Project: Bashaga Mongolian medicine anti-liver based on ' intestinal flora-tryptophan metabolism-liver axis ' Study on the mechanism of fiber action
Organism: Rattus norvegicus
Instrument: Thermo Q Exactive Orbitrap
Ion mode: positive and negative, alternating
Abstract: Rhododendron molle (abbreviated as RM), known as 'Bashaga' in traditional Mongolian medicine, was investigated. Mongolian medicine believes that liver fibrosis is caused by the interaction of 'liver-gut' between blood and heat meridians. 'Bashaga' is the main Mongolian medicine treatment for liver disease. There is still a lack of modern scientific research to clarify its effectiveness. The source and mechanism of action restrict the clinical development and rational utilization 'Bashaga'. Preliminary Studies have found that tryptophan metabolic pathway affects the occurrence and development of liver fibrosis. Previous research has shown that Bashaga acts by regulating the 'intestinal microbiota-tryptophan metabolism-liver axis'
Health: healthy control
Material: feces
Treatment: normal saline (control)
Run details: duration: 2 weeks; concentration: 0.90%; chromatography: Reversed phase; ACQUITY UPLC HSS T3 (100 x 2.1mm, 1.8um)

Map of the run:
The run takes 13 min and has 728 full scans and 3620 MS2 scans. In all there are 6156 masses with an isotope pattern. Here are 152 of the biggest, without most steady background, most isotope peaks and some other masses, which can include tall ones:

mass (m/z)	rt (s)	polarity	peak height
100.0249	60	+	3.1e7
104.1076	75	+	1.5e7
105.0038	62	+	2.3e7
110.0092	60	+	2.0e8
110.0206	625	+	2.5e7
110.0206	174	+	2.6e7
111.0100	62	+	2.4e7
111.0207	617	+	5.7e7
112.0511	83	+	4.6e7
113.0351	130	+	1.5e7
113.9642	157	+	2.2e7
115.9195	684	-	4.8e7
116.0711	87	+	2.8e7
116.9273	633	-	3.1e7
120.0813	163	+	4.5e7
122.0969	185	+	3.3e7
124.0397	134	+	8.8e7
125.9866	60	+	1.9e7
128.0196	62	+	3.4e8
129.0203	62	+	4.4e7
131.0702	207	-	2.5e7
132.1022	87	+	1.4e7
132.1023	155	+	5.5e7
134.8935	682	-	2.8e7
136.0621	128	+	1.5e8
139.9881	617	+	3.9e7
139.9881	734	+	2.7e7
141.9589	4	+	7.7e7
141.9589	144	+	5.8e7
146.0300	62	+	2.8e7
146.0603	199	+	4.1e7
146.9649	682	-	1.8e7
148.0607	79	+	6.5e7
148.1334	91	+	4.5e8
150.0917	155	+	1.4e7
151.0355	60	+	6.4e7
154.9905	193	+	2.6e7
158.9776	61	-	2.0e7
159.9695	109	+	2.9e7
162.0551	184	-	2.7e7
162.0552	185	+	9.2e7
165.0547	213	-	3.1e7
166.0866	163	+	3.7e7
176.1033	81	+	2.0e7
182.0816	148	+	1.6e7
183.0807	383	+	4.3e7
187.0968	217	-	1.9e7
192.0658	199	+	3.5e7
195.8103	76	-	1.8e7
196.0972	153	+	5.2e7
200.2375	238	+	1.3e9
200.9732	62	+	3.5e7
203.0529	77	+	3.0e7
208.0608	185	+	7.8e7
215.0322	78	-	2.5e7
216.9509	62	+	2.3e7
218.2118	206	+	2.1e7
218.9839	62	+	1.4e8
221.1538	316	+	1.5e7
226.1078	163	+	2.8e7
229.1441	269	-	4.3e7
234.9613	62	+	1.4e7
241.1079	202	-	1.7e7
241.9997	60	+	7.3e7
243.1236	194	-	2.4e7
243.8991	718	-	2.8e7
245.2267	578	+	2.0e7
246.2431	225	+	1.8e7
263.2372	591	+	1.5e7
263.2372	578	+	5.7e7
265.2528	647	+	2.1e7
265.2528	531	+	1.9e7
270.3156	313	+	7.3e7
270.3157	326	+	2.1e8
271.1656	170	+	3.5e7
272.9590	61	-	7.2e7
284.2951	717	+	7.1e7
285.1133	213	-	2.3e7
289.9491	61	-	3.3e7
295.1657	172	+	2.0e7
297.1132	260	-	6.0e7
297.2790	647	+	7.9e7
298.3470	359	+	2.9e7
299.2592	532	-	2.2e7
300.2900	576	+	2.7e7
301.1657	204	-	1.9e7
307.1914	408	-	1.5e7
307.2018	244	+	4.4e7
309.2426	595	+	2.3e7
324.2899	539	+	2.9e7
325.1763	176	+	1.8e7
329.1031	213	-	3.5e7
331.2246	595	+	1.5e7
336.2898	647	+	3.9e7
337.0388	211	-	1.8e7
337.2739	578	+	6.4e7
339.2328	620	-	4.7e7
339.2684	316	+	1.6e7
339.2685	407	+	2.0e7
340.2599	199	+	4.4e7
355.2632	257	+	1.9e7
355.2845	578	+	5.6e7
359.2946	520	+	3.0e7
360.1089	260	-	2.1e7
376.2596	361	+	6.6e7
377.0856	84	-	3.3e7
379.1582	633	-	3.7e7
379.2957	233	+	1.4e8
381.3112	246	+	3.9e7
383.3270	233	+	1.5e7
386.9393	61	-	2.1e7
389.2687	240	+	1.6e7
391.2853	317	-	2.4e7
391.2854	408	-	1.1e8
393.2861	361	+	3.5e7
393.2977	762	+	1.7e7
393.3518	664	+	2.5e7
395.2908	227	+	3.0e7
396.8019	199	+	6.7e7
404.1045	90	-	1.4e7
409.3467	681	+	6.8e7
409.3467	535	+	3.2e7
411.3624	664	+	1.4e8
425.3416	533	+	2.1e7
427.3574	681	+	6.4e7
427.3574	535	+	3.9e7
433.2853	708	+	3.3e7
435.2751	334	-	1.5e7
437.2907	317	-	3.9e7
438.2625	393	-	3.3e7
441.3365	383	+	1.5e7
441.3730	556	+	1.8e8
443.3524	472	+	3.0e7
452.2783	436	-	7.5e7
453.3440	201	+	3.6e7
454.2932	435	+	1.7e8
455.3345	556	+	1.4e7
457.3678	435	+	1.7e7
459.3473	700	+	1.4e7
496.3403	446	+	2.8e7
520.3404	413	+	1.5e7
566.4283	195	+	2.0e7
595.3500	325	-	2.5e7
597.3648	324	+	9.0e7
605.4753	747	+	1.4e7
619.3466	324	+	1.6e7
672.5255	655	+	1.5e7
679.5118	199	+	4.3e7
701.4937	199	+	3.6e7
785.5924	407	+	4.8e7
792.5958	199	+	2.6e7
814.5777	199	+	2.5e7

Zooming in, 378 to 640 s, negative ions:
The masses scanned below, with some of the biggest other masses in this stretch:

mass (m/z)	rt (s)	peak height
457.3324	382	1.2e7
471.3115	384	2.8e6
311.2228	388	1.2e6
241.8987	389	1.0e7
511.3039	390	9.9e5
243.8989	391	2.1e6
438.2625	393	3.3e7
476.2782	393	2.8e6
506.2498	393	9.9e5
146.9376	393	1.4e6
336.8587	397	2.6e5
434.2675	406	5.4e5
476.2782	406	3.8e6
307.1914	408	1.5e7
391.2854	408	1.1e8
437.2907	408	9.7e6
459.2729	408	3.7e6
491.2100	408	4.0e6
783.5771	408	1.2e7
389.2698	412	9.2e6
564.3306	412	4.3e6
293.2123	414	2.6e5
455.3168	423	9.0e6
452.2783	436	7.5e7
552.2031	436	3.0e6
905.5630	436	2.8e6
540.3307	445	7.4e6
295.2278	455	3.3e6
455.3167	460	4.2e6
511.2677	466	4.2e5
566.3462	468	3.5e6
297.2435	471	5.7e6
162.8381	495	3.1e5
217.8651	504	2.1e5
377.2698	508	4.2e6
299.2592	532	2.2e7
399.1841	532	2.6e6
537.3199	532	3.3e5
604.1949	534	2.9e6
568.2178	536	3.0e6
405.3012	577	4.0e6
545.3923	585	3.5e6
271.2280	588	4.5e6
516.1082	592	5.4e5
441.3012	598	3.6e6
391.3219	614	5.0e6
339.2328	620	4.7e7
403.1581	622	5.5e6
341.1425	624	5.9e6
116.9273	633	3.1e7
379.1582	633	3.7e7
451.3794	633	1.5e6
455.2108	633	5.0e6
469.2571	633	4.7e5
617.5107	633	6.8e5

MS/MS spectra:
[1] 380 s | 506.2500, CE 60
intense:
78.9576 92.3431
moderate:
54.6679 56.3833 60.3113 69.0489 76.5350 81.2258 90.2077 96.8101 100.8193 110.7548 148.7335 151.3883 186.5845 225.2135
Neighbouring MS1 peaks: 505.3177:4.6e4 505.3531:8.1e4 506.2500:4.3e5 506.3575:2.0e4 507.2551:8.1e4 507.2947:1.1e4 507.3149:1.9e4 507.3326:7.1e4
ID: Best ion formula, uncertain: C21H42NNaO9P-. Another ion of the same compound would help confirm this.

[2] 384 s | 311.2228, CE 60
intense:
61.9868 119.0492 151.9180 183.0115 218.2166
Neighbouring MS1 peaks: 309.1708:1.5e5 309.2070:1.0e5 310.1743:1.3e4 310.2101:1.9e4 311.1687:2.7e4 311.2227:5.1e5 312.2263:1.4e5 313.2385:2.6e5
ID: Best ion formula, uncertain: C18H31O4-. Some main peaks are unassigned, so the spectrum may be mixed.

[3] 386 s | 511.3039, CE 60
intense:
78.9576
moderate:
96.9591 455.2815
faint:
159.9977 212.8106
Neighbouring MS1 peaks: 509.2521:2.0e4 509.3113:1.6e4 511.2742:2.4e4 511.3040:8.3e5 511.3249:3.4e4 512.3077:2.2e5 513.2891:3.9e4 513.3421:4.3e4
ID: Best ion formula, uncertain: C24H48O9P-.

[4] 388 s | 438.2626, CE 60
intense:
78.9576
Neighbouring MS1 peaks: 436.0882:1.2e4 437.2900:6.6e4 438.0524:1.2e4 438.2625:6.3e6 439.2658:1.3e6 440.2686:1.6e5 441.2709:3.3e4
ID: Best ion formula, uncertain: C20H41NO7P-.

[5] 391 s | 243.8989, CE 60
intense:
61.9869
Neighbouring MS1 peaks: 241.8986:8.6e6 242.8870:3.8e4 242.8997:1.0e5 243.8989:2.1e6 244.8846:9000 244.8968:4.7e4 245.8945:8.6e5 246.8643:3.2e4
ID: Likely inorganic or metal-containing ion. This scan alone may not settle the call. Confidence 0.78.

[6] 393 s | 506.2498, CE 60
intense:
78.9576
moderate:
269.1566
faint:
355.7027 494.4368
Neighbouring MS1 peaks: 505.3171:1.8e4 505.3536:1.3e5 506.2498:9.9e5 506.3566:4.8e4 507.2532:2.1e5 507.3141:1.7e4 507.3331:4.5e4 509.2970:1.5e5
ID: Best ion formula, uncertain: C21H42NNaO9P-. Another ion of the same compound would help confirm this.

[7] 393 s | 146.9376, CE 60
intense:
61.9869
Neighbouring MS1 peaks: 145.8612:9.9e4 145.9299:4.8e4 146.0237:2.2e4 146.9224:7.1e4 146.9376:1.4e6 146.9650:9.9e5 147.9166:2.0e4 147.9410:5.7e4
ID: Likely inorganic or metal-containing ion. Confidence 0.80.

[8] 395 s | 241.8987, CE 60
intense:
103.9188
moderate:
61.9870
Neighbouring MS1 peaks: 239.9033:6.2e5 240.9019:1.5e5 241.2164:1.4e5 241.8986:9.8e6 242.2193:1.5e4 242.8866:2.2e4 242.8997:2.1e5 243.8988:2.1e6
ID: Likely inorganic or metal-containing ion. This scan alone may not settle the call. Confidence 0.78.

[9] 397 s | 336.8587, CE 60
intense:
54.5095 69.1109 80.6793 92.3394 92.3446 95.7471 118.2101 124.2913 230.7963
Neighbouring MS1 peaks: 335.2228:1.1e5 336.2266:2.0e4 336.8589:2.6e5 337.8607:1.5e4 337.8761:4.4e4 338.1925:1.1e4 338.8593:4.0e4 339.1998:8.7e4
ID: Likely inorganic or metal-containing ion. This scan alone may not settle the call. Confidence 0.78.

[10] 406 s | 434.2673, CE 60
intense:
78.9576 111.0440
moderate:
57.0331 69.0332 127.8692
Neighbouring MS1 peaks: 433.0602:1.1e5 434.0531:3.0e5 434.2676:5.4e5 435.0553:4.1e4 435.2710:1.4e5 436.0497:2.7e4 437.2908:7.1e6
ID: Best ion formula, uncertain: C21H41NO6P-. Another ion of the same compound would help confirm this.

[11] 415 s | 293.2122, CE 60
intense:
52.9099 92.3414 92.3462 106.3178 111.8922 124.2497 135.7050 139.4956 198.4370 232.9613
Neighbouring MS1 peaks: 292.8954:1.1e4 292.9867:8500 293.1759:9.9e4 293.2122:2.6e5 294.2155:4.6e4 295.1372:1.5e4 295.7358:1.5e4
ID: Best ion formula, uncertain: C18H29O3-. Another ion of the same compound would help confirm this. Some main peaks are unassigned, so the spectrum may be mixed.

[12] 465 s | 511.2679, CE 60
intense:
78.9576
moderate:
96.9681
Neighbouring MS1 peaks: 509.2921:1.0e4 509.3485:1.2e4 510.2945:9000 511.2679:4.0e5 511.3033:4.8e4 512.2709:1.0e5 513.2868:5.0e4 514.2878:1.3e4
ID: Best ion formula, uncertain: C23H44O10P-.

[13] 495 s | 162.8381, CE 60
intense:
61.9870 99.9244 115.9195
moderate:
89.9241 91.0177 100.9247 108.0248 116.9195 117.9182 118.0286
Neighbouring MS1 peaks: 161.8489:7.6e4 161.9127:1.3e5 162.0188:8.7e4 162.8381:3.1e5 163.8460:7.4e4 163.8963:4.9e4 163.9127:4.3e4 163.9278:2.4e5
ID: Likely inorganic or metal-containing ion. Confidence 0.80.

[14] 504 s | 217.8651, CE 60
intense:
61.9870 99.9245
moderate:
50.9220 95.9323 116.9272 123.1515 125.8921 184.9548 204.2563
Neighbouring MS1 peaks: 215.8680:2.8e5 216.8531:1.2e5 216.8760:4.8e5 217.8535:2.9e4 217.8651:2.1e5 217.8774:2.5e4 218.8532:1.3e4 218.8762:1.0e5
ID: Likely inorganic or metal-containing ion. Confidence 0.65.

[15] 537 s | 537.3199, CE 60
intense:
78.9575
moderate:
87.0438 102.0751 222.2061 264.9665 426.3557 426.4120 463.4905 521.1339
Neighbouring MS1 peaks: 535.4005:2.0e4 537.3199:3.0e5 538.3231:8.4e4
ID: Best ion formula, uncertain: C26H50O9P-. Some main peaks are unassigned, so the spectrum may be mixed.

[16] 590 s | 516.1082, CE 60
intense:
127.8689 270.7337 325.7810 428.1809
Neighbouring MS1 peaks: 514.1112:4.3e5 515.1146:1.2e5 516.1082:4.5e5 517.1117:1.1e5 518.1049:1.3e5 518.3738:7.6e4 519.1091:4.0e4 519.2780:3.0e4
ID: Likely inorganic or metal-containing ion. Confidence 0.65.

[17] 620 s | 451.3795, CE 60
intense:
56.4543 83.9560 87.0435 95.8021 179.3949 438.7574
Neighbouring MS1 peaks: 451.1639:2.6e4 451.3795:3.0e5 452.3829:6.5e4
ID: Best ion formula, uncertain: C28H51O4-. Some main peaks are unassigned, so the spectrum may be mixed.

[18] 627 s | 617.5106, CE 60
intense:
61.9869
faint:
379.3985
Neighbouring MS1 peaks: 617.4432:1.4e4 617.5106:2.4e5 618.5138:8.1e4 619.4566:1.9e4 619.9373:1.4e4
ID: Likely inorganic or metal-containing ion. Confidence 0.65.

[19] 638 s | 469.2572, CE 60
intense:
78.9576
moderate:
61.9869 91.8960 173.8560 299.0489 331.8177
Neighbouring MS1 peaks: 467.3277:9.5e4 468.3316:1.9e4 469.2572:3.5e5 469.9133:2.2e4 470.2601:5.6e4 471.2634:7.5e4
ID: Best ion formula, uncertain: C21H42O9P-.

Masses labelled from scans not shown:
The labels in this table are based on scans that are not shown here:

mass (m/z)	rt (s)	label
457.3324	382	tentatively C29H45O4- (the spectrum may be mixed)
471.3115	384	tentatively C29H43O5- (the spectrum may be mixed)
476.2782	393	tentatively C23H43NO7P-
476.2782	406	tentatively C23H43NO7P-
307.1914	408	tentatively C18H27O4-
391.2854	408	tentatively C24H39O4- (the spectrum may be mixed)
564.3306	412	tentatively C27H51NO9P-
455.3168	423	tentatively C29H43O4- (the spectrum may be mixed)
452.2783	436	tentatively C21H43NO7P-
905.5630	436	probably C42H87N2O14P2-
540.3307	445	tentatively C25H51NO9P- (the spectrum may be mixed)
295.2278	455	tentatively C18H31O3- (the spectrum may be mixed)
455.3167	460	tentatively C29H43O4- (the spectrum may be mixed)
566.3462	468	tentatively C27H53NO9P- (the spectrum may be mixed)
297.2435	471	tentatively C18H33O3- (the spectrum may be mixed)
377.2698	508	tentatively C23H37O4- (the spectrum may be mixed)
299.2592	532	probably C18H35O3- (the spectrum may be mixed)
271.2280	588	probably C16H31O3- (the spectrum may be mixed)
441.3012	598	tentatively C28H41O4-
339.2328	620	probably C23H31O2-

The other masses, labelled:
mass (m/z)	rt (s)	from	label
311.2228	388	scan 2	tentatively C18H31O4- (the spectrum may be mixed)
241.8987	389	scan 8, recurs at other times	probably an inorganic or metal-containing ion (perhaps background, or a peak's tail)
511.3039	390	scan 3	tentatively C24H48O9P-
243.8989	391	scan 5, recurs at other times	probably an inorganic or metal-containing ion (perhaps background, or a peak's tail)
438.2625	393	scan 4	tentatively C20H41NO7P-
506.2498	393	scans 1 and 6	tentatively C21H42NNaO9P-
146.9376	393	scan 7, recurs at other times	probably an inorganic or metal-containing ion (perhaps background, or a peak's tail)
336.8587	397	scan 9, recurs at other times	probably an inorganic or metal-containing ion (perhaps background, or a peak's tail)
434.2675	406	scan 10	tentatively C21H41NO6P-
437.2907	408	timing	probably [M+HCOO]- of the molecule that gives 391.2854 (tentatively C24H40O4)
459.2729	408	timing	probably [M-H+HCOONa]- of the molecule that gives 391.2854 (tentatively C24H40O4)
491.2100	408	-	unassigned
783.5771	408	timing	probably [2M-H]- of the molecule that gives 391.2854 (tentatively C24H40O4)
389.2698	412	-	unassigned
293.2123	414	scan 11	tentatively C18H29O3- (the spectrum may be mixed)
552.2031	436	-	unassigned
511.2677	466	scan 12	tentatively C23H44O10P-
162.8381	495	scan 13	probably an inorganic or metal-containing ion
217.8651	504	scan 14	probably an inorganic or metal-containing ion
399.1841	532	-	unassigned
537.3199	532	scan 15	tentatively C26H50O9P- (the spectrum may be mixed)
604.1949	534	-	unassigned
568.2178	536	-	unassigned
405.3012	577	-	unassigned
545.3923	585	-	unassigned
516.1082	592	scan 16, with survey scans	probably an isotope peak of 514.1115
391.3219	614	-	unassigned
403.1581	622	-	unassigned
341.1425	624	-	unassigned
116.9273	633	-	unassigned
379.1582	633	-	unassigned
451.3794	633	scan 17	tentatively C28H51O4- (the spectrum may be mixed)
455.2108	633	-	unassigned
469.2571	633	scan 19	tentatively C21H42O9P-
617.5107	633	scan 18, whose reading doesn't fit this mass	unassigned

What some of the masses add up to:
- At 408 s, 4 masses probably come from one molecule, C24H40O4: 391.2854 [M-H]-, 437.2907 [M+HCOO]-, 459.2729 [M-H+HCOONa]- and 783.5771 [2M-H]-.